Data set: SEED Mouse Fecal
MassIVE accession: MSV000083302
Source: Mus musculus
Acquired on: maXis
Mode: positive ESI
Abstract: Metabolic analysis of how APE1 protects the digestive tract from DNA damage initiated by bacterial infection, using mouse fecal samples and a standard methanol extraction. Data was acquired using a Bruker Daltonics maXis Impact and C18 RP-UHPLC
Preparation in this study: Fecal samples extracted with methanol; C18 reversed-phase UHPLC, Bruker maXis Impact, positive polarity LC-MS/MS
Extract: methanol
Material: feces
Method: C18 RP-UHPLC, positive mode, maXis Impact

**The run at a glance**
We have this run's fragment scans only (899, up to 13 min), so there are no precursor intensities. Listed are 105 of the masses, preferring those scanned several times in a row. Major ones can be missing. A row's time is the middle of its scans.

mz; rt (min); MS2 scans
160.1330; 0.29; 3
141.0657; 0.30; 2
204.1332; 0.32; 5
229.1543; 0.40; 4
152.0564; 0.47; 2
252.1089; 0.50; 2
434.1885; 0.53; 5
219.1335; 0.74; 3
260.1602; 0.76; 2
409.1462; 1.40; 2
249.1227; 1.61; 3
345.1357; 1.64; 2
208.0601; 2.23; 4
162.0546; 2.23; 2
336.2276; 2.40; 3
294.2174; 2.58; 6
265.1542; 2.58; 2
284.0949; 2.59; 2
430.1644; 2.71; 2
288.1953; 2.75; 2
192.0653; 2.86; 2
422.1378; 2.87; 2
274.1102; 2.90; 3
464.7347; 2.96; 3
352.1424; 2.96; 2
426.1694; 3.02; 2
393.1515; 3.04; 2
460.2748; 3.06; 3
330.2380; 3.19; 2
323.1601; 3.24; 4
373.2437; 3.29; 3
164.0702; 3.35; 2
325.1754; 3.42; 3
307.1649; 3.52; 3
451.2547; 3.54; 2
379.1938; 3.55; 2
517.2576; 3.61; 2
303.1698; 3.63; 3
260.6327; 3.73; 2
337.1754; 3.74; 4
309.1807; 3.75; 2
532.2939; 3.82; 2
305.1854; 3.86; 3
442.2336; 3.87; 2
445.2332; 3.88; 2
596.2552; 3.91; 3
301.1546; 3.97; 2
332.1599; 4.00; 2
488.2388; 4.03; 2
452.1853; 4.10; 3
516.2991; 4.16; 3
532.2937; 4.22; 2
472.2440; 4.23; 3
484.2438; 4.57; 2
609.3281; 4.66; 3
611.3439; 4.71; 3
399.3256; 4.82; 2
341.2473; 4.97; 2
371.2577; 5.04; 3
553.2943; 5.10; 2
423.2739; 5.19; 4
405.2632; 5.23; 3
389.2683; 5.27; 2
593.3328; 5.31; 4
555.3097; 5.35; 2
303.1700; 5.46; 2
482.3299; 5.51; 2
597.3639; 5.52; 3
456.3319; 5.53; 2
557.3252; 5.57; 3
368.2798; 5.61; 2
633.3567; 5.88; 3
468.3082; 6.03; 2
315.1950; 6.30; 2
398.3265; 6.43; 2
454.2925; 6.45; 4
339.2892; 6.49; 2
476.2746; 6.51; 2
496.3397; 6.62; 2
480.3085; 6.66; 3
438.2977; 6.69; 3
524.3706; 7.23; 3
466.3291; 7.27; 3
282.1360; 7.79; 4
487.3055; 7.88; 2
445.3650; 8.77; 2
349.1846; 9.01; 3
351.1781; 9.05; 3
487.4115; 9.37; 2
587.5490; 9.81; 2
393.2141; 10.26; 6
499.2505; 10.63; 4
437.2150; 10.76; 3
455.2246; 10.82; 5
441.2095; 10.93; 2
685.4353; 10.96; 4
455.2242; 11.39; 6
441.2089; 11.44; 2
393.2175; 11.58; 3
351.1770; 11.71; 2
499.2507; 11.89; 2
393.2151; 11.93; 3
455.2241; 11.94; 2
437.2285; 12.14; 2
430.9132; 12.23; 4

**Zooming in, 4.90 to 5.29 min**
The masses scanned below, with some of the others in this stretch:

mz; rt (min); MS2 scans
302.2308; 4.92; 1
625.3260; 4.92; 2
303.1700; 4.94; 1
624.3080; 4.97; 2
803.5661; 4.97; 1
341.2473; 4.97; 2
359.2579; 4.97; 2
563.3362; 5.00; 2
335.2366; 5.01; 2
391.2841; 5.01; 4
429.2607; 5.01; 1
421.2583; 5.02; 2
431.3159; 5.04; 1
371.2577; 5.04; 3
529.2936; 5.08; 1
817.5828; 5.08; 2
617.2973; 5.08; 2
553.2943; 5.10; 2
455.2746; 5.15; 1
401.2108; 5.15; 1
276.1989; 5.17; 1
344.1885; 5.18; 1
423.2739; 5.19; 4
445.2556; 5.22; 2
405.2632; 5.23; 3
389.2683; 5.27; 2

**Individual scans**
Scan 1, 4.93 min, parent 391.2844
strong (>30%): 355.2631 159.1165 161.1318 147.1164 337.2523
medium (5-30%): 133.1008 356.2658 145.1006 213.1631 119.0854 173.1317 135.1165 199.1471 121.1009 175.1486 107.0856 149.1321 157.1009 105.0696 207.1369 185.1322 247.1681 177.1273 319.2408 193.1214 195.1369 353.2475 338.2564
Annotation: C24H39O4+; most likely C24H38O4 as [M+H]+. No structure assigned. (p = 0.81). Likely class: Steroids and steroid derivatives.
Chance of each structure:
CC(CCC(=O)O)C1CCC2C3CC(=O)C4CC(O)CCC4(C)C3CCC12C as [M+H]+: 0.16
3beta,7beta-Dihydroxychol-5-en-24-oic Acid, CC(CCC(=O)O)C1CCC2C3C(O)C=C4CC(O)CCC4(C)C3CCC12C as [M+H]+: 0.06
Muricholic acid, CC(CCC(=O)O)C1CCC2C3C(O)C(O)C4CC(O)CCC4(C)C3CCC12C as [M+H-H2O]+: 0.04
12alpha-hydroxy-3-oxo-5beta-cholan-24-oate, CC(CCC(=O)O)C1CCC2C3CCC4CC(=O)CCC4(C)C3CC(O)C12C as [M+H]+: 0.04
none of these: 0.70
Fragment ions:
m/z 105.0696 C8H9+
m/z 107.0856 C8H11+
m/z 119.0854 C9H11+
m/z 121.1009 C9H13+
m/z 133.1008 C10H13+
m/z 135.1165 C10H15+
m/z 145.1006 C11H13+
m/z 147.1164 C11H15+
m/z 149.1321 C11H17+
m/z 157.1009 C12H13+
m/z 159.1165 C12H15+
m/z 161.1318 C12H17+
m/z 173.1317 C13H17+
m/z 175.1486 C13H19+
m/z 177.1273 C12H17O+
m/z 185.1322 C14H17+
m/z 193.1214 C12H17O2+
m/z 195.1369 C12H19O2+
m/z 199.1471 C15H19+
m/z 207.1369 C13H19O2+
m/z 213.1631 C16H21+
m/z 247.1681 C16H23O2+
m/z 319.2408 C24H31+
m/z 337.2523 C24H33O+
m/z 355.2631 C24H35O2+

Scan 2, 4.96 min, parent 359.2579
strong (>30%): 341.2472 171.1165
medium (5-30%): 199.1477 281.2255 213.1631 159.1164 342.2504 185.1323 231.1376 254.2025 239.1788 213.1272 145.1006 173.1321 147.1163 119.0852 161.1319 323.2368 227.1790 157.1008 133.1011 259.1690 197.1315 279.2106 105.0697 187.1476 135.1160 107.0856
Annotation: Composition C23H35O3+; not identified further. (p = 1.00).
Fragment ions:
m/z 105.0697 C8H9+
m/z 107.0856 C8H11+
m/z 119.0852 C9H11+
m/z 133.1011 C10H13+
m/z 135.1160 C10H15+
m/z 145.1006 C11H13+
m/z 147.1163 C11H15+
m/z 157.1008 C12H13+
m/z 159.1164 C12H15+
m/z 161.1319 C12H17+
m/z 171.1165 C13H15+
m/z 173.1321 C13H17+
m/z 185.1323 C14H17+
m/z 187.1476 C14H19+
m/z 197.1315 C15H17+
m/z 199.1477 C15H19+
m/z 213.1272 C15H17O+
m/z 213.1631 C16H21+
m/z 227.1790 C17H23+
m/z 231.1376 C15H19O2+
m/z 239.1788 C18H23+
m/z 254.2025 C19H26+•
m/z 259.1690 C17H23O2+
m/z 279.2106 C21H27+
m/z 281.2255 C21H29+
m/z 323.2368 C23H31O+
m/z 341.2472 C23H33O2+

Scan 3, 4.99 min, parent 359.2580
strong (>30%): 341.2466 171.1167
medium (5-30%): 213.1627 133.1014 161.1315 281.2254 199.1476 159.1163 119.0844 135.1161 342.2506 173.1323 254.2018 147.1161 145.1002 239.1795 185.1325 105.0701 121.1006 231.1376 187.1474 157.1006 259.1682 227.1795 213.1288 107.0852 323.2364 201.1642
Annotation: Composition C23H35O3+; not identified further. (p = 1.00). Likely class: Steroids and steroid derivatives.
Fragment ions:
m/z 105.0701 C8H9+
m/z 107.0852 C8H11+
m/z 119.0844 C9H11+
m/z 121.1006 C9H13+
m/z 133.1014 C10H13+
m/z 135.1161 C10H15+
m/z 145.1002 C11H13+
m/z 147.1161 C11H15+
m/z 157.1006 C12H13+
m/z 159.1163 C12H15+
m/z 161.1315 C12H17+
m/z 171.1167 C13H15+
m/z 173.1323 C13H17+
m/z 185.1325 C14H17+
m/z 187.1474 C14H19+
m/z 199.1476 C15H19+
m/z 201.1642 C15H21+
m/z 213.1627 C16H21+
m/z 227.1795 C17H23+
m/z 231.1376 C15H19O2+
m/z 239.1795 C18H23+
m/z 254.2018 C19H26+•
m/z 259.1682 C17H23O2+
m/z 281.2254 C21H29+
m/z 323.2364 C23H31O+
m/z 341.2466 C23H33O2+

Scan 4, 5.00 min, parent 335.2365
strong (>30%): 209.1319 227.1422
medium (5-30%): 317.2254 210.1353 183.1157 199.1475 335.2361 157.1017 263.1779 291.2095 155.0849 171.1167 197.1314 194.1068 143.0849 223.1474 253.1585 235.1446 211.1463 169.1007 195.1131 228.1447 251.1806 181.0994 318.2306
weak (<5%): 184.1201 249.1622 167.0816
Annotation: Composition C24H31O+; not identified further. May be an in-source fragment. (p = 0.90).
Fragment ions:
m/z 143.0849 C11H11+
m/z 155.0849 C12H11+
m/z 157.1017 C12H13+
m/z 169.1007 C13H13+
m/z 171.1167 C13H15+
m/z 183.1157 C14H15+
m/z 197.1314 C15H17+
m/z 199.1475 C15H19+
m/z 209.1319 C16H17+
m/z 223.1474 C17H19+
m/z 227.1422 C16H19O+
m/z 249.1622 C19H21+
m/z 253.1585 C18H21O+
m/z 263.1779 C20H23+
m/z 291.2095 C22H27+
m/z 317.2254 C24H29+
m/z 335.2361 C24H31O+ (precursor)

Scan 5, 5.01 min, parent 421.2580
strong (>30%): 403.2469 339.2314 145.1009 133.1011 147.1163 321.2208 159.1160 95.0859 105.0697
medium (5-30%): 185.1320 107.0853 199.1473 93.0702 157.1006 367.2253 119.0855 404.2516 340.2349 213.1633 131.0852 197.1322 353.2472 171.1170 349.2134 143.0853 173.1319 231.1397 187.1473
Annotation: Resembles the [M+H]+ spectrum of Digitoxigenin (CC12CCC(O)CC1CCC1C2CCC2(C)C(C3=CC(=O)OC3)CCC12O, m/z 375.2530); the precursor differs by +CH2O2. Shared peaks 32, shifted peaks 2. Ion C24H37O6+, neutral C24H36O6. The scaffold is a hypothesis.
Fragment ions:
m/z 93.0702 C7H9+
m/z 95.0859 C7H11+
m/z 105.0697 C8H9+
m/z 107.0853 C8H11+
m/z 119.0855 C9H11+
m/z 131.0852 C10H11+
m/z 133.1011 C10H13+
m/z 143.0853 C11H11+
m/z 145.1009 C11H13+
m/z 147.1163 C11H15+
m/z 157.1006 C12H13+
m/z 159.1160 C12H15+
m/z 171.1170 C13H15+
m/z 173.1319 C13H17+
m/z 185.1320 C14H17+
m/z 187.1473 C14H19+
m/z 197.1322 C15H17+
m/z 199.1473 C15H19+
m/z 213.1633 C16H21+
m/z 321.2208 C23H29O+
m/z 339.2314 C23H31O2+
m/z 367.2253 C24H31O3+
m/z 403.2469 C24H35O5+

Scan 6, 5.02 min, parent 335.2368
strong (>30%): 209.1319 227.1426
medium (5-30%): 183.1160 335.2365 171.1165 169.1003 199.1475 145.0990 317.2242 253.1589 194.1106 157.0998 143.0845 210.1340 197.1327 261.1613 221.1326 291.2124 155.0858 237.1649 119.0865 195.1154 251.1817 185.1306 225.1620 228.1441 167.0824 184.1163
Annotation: Composition C24H31O+; not identified further. May be an in-source fragment. (p = 0.90).
Fragment ions:
m/z 143.0845 C11H11+
m/z 155.0858 C12H11+
m/z 157.0998 C12H13+
m/z 169.1003 C13H13+
m/z 171.1165 C13H15+
m/z 183.1160 C14H15+
m/z 195.1154 C15H15+
m/z 197.1327 C15H17+
m/z 199.1475 C15H19+
m/z 209.1319 C16H17+
m/z 221.1326 C17H17+
m/z 227.1426 C16H19O+
m/z 253.1589 C18H21O+
m/z 335.2365 C24H31O+ (precursor)

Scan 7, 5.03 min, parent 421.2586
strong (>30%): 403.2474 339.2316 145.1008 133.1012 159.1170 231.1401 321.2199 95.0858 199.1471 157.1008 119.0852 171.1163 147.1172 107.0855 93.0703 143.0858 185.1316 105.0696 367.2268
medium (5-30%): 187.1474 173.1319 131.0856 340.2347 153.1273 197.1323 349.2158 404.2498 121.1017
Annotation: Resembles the [M+H]+ spectrum of Digitoxigenin (CC12CCC(O)CC1CCC1C2CCC2(C)C(C3=CC(=O)OC3)CCC12O, m/z 375.2530); the precursor differs by +CH2O2. 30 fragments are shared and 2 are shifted. Ion C24H37O6+, neutral C24H36O6. The link is tentative.
Fragment ions:
m/z 93.0703 C7H9+
m/z 95.0858 C7H11+
m/z 105.0696 C8H9+
m/z 107.0855 C8H11+
m/z 119.0852 C9H11+
m/z 121.1017 C9H13+
m/z 131.0856 C10H11+
m/z 133.1012 C10H13+
m/z 143.0858 C11H11+
m/z 145.1008 C11H13+
m/z 147.1172 C11H15+
m/z 157.1008 C12H13+
m/z 159.1170 C12H15+
m/z 171.1163 C13H15+
m/z 173.1319 C13H17+
m/z 185.1316 C14H17+
m/z 187.1474 C14H19+
m/z 197.1323 C15H17+
m/z 199.1471 C15H19+
m/z 321.2199 C23H29O+
m/z 339.2316 C23H31O2+
m/z 367.2268 C24H31O3+
m/z 403.2474 C24H35O5+

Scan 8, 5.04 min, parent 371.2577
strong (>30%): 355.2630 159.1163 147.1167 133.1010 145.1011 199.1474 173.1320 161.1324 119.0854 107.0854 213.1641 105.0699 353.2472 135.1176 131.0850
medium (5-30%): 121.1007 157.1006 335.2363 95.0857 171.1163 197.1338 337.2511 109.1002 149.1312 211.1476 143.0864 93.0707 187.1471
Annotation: Level 3: related to the [M+H-2H2O]+ ion of 1beta,3alpha,7alpha-Trihydroxy-5beta-cholan-24-oic Acid, CC(CCC(=O)O)C1CCC2C3C(O)CC4CC(O)CC(O)C4(C)C3CCC12C, with -H2 (-2.0157 Da). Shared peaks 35, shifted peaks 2. Ion formula C24H35O3+. Treat the relationship as a lead only.
Fragment ions:
m/z 95.0857 C7H11+
m/z 105.0699 C8H9+
m/z 107.0854 C8H11+
m/z 109.1002 C8H13+
m/z 119.0854 C9H11+
m/z 121.1007 C9H13+
m/z 131.0850 C10H11+
m/z 133.1010 C10H13+
m/z 145.1011 C11H13+
m/z 147.1167 C11H15+
m/z 149.1312 C11H17+
m/z 157.1006 C12H13+
m/z 159.1163 C12H15+
m/z 161.1324 C12H17+
m/z 171.1163 C13H15+
m/z 173.1320 C13H17+
m/z 187.1471 C14H19+
m/z 199.1474 C15H19+
m/z 211.1476 C16H19+
m/z 213.1641 C16H21+
m/z 335.2363 C24H31O+
m/z 353.2472 C24H33O2+

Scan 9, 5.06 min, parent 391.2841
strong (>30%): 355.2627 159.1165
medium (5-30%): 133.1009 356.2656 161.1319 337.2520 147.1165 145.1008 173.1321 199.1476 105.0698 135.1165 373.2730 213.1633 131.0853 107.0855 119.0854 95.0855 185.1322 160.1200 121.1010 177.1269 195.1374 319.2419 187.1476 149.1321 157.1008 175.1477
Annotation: Composition C24H39O4+; not identified further. (p = 1.00). Likely class: Steroids and steroid derivatives.
Fragment ions:
m/z 95.0855 C7H11+
m/z 105.0698 C8H9+
m/z 107.0855 C8H11+
m/z 119.0854 C9H11+
m/z 121.1010 C9H13+
m/z 131.0853 C10H11+
m/z 133.1009 C10H13+
m/z 135.1165 C10H15+
m/z 145.1008 C11H13+
m/z 147.1165 C11H15+
m/z 149.1321 C11H17+
m/z 157.1008 C12H13+
m/z 159.1165 C12H15+
m/z 161.1319 C12H17+
m/z 173.1321 C13H17+
m/z 175.1477 C13H19+
m/z 177.1269 C12H17O+
m/z 185.1322 C14H17+
m/z 187.1476 C14H19+
m/z 195.1374 C12H19O2+
m/z 199.1476 C15H19+
m/z 213.1633 C16H21+
m/z 319.2419 C24H31+
m/z 337.2520 C24H33O+
m/z 355.2627 C24H35O2+
m/z 373.2730 C24H37O3+

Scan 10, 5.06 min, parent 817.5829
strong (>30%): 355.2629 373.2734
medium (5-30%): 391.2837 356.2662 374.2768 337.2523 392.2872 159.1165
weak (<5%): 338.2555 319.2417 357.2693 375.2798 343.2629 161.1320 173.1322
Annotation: Composition C48H81O10+; not identified further. (p = 1.00).
Fragment ions:
m/z 159.1165 C12H15+
m/z 337.2523 C24H33O+
m/z 355.2629 C24H35O2+
m/z 373.2734 C24H37O3+
m/z 391.2837 C24H39O4+

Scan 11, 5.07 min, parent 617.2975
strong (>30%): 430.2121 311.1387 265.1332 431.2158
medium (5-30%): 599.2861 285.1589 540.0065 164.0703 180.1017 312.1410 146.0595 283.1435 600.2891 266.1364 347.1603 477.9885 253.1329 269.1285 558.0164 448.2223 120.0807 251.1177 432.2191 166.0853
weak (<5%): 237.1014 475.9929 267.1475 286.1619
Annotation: C34H41N4O7+; most likely C34H40N4O7 as [M+H]+. No structure assigned. (p = 0.94).
Chance of each structure for C34H40N4O7 [M+H]+:
C=CC1=C(C)C(Cc2[nH]c(C3c4[nH]c(Cc5[nH]c(C=O)c(C)c5CC)c(C)c4C(O)C3C(=O)O)c(CCC(=O)O)c2C)NC1=O (in silico): 0.11
none of these: 0.89
Fragment ions:
m/z 120.0807 C8H10N+
m/z 146.0595 C9H8NO+
m/z 164.0703 C9H10NO2+
m/z 166.0853 C9H12NO2+
m/z 180.1017 C10H14NO2+
m/z 237.1014 C15H13N2O+
m/z 251.1177 C16H15N2O+
m/z 253.1329 C16H17N2O+
m/z 265.1332 C17H17N2O+
m/z 269.1285 C16H17N2O2+
m/z 283.1435 C17H19N2O2+
m/z 285.1589 C17H21N2O2+
m/z 311.1387 C18H19N2O3+
m/z 347.1603 C18H23N2O5+
m/z 430.2121 C26H28N3O3+
m/z 448.2223 C26H30N3O4+
m/z 599.2861 C34H39N4O6+

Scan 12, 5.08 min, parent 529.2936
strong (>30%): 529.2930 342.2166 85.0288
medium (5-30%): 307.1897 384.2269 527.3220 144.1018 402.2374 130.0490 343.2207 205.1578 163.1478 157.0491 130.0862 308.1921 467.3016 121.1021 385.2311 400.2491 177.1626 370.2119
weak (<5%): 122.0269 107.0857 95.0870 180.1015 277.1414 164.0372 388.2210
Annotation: Mass differences fit C5H7NO3 to 400.2491. Small ions: 163.1478 C12H19+, 157.0491 C7H9O4+, 144.1018 C7H14NO2+, 130.0862 C6H12NO2+, 130.0490 C5H8NO3+, 107.0857 C8H11+, 85.0288 C4H5O2+. No confident formula. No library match.

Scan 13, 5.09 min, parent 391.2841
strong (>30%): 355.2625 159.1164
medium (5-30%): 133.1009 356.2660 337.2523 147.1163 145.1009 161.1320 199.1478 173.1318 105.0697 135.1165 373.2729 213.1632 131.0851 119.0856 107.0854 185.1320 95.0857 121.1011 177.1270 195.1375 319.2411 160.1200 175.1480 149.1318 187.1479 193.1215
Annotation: Composition C24H39O4+; not identified further. (p = 1.00). Likely class: Steroids and steroid derivatives.
Fragment ions:
m/z 95.0857 C7H11+
m/z 105.0697 C8H9+
m/z 107.0854 C8H11+
m/z 119.0856 C9H11+
m/z 121.1011 C9H13+
m/z 131.0851 C10H11+
m/z 133.1009 C10H13+
m/z 135.1165 C10H15+
m/z 145.1009 C11H13+
m/z 147.1163 C11H15+
m/z 149.1318 C11H17+
m/z 159.1164 C12H15+
m/z 161.1320 C12H17+
m/z 173.1318 C13H17+
m/z 175.1480 C13H19+
m/z 177.1270 C12H17O+
m/z 185.1320 C14H17+
m/z 187.1479 C14H19+
m/z 193.1215 C12H17O2+
m/z 195.1375 C12H19O2+
m/z 199.1478 C15H19+
m/z 213.1632 C16H21+
m/z 319.2411 C24H31+
m/z 337.2523 C24H33O+
m/z 355.2625 C24H35O2+
m/z 373.2729 C24H37O3+

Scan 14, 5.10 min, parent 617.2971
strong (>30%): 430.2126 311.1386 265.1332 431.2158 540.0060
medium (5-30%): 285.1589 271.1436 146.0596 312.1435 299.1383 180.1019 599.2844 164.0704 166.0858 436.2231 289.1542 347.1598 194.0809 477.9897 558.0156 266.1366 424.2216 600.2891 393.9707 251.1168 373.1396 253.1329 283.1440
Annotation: C34H41N4O7+; most likely C34H40N4O7 as [M+H]+. No structure assigned. (p = 0.95).
Chance of each structure for C34H40N4O7 [M+H]+:
C=CC1=C(C)C(Cc2[nH]c(C3c4[nH]c(Cc5[nH]c(C=O)c(C)c5CC)c(C)c4C(O)C3C(=O)O)c(CCC(=O)O)c2C)NC1=O (in silico): 0.11
none of these: 0.89
Fragment ions:
m/z 146.0596 C9H8NO+
m/z 164.0704 C9H10NO2+
m/z 166.0858 C9H12NO2+
m/z 180.1019 C10H14NO2+
m/z 194.0809 C10H12NO3+
m/z 251.1168 C16H15N2O+
m/z 253.1329 C16H17N2O+
m/z 265.1332 C17H17N2O+
m/z 271.1436 C16H19N2O2+
m/z 283.1440 C17H19N2O2+
m/z 285.1589 C17H21N2O2+
m/z 289.1542 C16H21N2O3+
m/z 299.1383 C17H19N2O3+
m/z 311.1386 C18H19N2O3+
m/z 347.1598 C18H23N2O5+
m/z 373.1396 C19H21N2O6+
m/z 424.2216 C24H30N3O4+
m/z 430.2126 C26H28N3O3+
m/z 436.2231 C25H30N3O4+
m/z 599.2844 C34H39N4O6+

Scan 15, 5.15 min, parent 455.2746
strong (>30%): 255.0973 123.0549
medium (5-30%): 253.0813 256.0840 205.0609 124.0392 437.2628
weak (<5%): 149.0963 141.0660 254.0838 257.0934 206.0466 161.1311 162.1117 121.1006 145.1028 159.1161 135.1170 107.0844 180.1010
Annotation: Best ion formula, uncertain: C23H39N2O7+. (p = 0.78).
Fragment ions:
m/z 123.0549 C6H7N2O+
m/z 124.0392 C6H6NO2+
m/z 141.0660 C6H9N2O2+
m/z 149.0963 C10H13O+
m/z 205.0609 C10H9N2O3+
m/z 253.0813 C11H13N2O5+
m/z 255.0973 C11H15N2O5+
m/z 437.2628 C23H37N2O6+

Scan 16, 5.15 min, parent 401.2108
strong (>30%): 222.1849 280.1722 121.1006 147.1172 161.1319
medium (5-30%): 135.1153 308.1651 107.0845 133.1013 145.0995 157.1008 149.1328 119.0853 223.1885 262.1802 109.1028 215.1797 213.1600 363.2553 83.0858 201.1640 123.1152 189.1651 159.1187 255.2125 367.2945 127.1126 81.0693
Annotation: Small ions: 161.1319 C12H17+, 157.1008 C12H13+, 133.1013 C10H13+, 121.1006 C9H13+, 119.0853 C9H11+, 83.0858 C6H11+, 81.0693 C6H9+. No confident formula. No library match.

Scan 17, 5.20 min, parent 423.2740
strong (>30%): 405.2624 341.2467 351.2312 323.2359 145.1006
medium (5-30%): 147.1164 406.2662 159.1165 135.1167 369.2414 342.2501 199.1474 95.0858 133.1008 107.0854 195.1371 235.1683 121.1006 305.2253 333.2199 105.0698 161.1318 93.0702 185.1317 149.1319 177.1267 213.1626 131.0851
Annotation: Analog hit: 12-Ketolithocholic acid | CC(CCC(=O)O)C1CCC2C3CCC4CC(O)CCC4(C)C3CC(=O)C12C | [M+H]+ | delta +31.9898 | +O2. 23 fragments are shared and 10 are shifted. That gives C24H38O6 ([M+H]+). The scaffold is a hypothesis.
Fragment ions:
m/z 93.0702 C7H9+
m/z 95.0858 C7H11+
m/z 105.0698 C8H9+
m/z 107.0854 C8H11+
m/z 121.1006 C9H13+
m/z 131.0851 C10H11+
m/z 133.1008 C10H13+
m/z 135.1167 C10H15+
m/z 145.1006 C11H13+
m/z 147.1164 C11H15+
m/z 149.1319 C11H17+
m/z 159.1165 C12H15+
m/z 161.1318 C12H17+
m/z 185.1317 C14H17+
m/z 195.1371 C12H19O2+
m/z 199.1474 C15H19+
m/z 213.1626 C16H21+
m/z 341.2467 C23H33O2+
m/z 351.2312 C24H31O2+
m/z 369.2414 C24H33O3+
m/z 405.2624 C24H37O5+

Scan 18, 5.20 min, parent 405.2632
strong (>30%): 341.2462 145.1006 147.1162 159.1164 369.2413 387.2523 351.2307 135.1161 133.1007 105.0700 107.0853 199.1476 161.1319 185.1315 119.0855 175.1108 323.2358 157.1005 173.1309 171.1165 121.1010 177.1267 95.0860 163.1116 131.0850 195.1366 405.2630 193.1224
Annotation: Appears at about the same time as scan 17, and the two masses fit one molecule, C24H38O6, as [M+H]+ there and [M+H-H2O]+ here. The ion is then C24H37O5+.
Fragment ions:
m/z 95.0860 C7H11+
m/z 105.0700 C8H9+
m/z 107.0853 C8H11+
m/z 119.0855 C9H11+
m/z 121.1010 C9H13+
m/z 131.0850 C10H11+
m/z 133.1007 C10H13+
m/z 135.1161 C10H15+
m/z 145.1006 C11H13+
m/z 147.1162 C11H15+
m/z 157.1005 C12H13+
m/z 159.1164 C12H15+
m/z 161.1319 C12H17+
m/z 163.1116 C11H15O+
m/z 171.1165 C13H15+
m/z 175.1108 C12H15O+
m/z 177.1267 C12H17O+
m/z 185.1315 C14H17+
m/z 193.1224 C12H17O2+
m/z 195.1366 C12H19O2+
m/z 199.1476 C15H19+
m/z 351.2307 C24H31O2+
m/z 369.2413 C24H33O3+
m/z 387.2523 C24H35O4+
m/z 405.2630 C24H37O5+ (precursor)

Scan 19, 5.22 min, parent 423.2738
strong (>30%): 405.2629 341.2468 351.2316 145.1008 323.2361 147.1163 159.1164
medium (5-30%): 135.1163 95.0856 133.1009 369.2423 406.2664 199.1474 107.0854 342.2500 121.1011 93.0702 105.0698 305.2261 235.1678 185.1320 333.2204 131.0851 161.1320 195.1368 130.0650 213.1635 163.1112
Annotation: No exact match. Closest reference: 12-Ketolithocholic acid, CC(CCC(=O)O)C1CCC2C3CCC4CC(O)CCC4(C)C3CC(=O)C12C ([M+H]+ 391.2843), shifted by +31.9898 (+O2). (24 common, 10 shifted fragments) Ion C24H39O6+, neutral C24H38O6. The link is tentative.
Fragment ions:
m/z 93.0702 C7H9+
m/z 95.0856 C7H11+
m/z 105.0698 C8H9+
m/z 107.0854 C8H11+
m/z 121.1011 C9H13+
m/z 131.0851 C10H11+
m/z 133.1009 C10H13+
m/z 135.1163 C10H15+
m/z 145.1008 C11H13+
m/z 147.1163 C11H15+
m/z 159.1164 C12H15+
m/z 161.1320 C12H17+
m/z 185.1320 C14H17+
m/z 195.1368 C12H19O2+
m/z 199.1474 C15H19+
m/z 213.1635 C16H21+
m/z 341.2468 C23H33O2+
m/z 351.2316 C24H31O2+
m/z 369.2423 C24H33O3+
m/z 405.2629 C24H37O5+

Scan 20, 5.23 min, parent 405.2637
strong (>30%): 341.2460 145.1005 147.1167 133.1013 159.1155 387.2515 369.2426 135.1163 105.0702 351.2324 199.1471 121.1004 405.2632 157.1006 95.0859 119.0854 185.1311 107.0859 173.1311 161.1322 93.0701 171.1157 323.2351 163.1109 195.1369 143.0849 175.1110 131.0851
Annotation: Appears at about the same time as scan 17, and the two masses fit one molecule, C24H38O6, as [M+H]+ there and [M+H-H2O]+ here. So this ion is probably C24H37O5+.
Fragment ions:
m/z 95.0859 C7H11+
m/z 105.0702 C8H9+
m/z 107.0859 C8H11+
m/z 119.0854 C9H11+
m/z 121.1004 C9H13+
m/z 131.0851 C10H11+
m/z 133.1013 C10H13+
m/z 135.1163 C10H15+
m/z 143.0849 C11H11+
m/z 145.1005 C11H13+
m/z 147.1167 C11H15+
m/z 157.1006 C12H13+
m/z 159.1155 C12H15+
m/z 161.1322 C12H17+
m/z 163.1109 C11H15O+
m/z 171.1157 C13H15+
m/z 173.1311 C13H17+
m/z 175.1110 C12H15O+
m/z 185.1311 C14H17+
m/z 195.1369 C12H19O2+
m/z 199.1471 C15H19+
m/z 351.2324 C24H31O2+
m/z 369.2426 C24H33O3+
m/z 387.2515 C24H35O4+
m/z 405.2632 C24H37O5+ (precursor)

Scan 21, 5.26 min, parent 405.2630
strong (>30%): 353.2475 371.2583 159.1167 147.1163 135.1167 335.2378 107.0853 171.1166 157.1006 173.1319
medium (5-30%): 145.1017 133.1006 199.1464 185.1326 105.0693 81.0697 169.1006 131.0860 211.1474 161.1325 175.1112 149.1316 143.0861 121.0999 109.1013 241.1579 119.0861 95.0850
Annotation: Comes out with scan 17, and the two masses fit one molecule, C24H38O6, as [M+H]+ there and [M+H-H2O]+ here. The ion is then C24H37O5+.
Fragment ions:
m/z 81.0697 C6H9+
m/z 95.0850 C7H11+
m/z 105.0693 C8H9+
m/z 107.0853 C8H11+
m/z 109.1013 C8H13+
m/z 119.0861 C9H11+
m/z 121.0999 C9H13+
m/z 131.0860 C10H11+
m/z 133.1006 C10H13+
m/z 135.1167 C10H15+
m/z 143.0861 C11H11+
m/z 145.1017 C11H13+
m/z 147.1163 C11H15+
m/z 149.1316 C11H17+
m/z 157.1006 C12H13+
m/z 159.1167 C12H15+
m/z 161.1325 C12H17+
m/z 169.1006 C13H13+
m/z 171.1166 C13H15+
m/z 173.1319 C13H17+
m/z 175.1112 C12H15O+
m/z 185.1326 C14H17+
m/z 211.1474 C16H19+

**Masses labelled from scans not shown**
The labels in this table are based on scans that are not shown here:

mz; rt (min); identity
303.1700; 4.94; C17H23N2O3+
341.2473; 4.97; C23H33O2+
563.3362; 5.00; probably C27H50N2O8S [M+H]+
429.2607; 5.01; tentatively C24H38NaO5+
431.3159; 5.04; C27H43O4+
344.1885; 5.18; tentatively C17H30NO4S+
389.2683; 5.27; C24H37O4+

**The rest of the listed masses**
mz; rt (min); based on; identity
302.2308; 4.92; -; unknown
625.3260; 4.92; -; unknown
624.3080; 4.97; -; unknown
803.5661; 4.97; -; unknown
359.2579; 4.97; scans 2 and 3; C23H35O3+
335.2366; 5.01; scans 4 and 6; C24H31O+
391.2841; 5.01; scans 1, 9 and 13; probably C24H38O4 [M+H]+
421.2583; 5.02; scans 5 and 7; probably C24H36O6 [M+H]+
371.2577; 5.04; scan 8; C24H35O3+
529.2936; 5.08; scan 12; unknown
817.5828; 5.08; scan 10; C48H81O10+
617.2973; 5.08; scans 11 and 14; probably C34H40N4O7 [M+H]+
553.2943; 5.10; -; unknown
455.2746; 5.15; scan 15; tentatively C23H39N2O7+
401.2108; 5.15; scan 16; unknown
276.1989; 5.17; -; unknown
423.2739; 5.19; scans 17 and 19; probably C24H38O6 [M+H]+
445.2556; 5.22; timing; probably [M+Na]+ of the molecule that gives 423.2739 (C24H38O6)
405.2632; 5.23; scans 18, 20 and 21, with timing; probably [M+H-H2O]+ of the molecule that gives 423.2739 (C24H38O6)

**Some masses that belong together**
- At 5.19 min, 3 masses probably come from one molecule, C24H38O6: 423.2739 [M+H]+, 445.2556 [M+Na]+ and 405.2632 [M+H-H2O]+.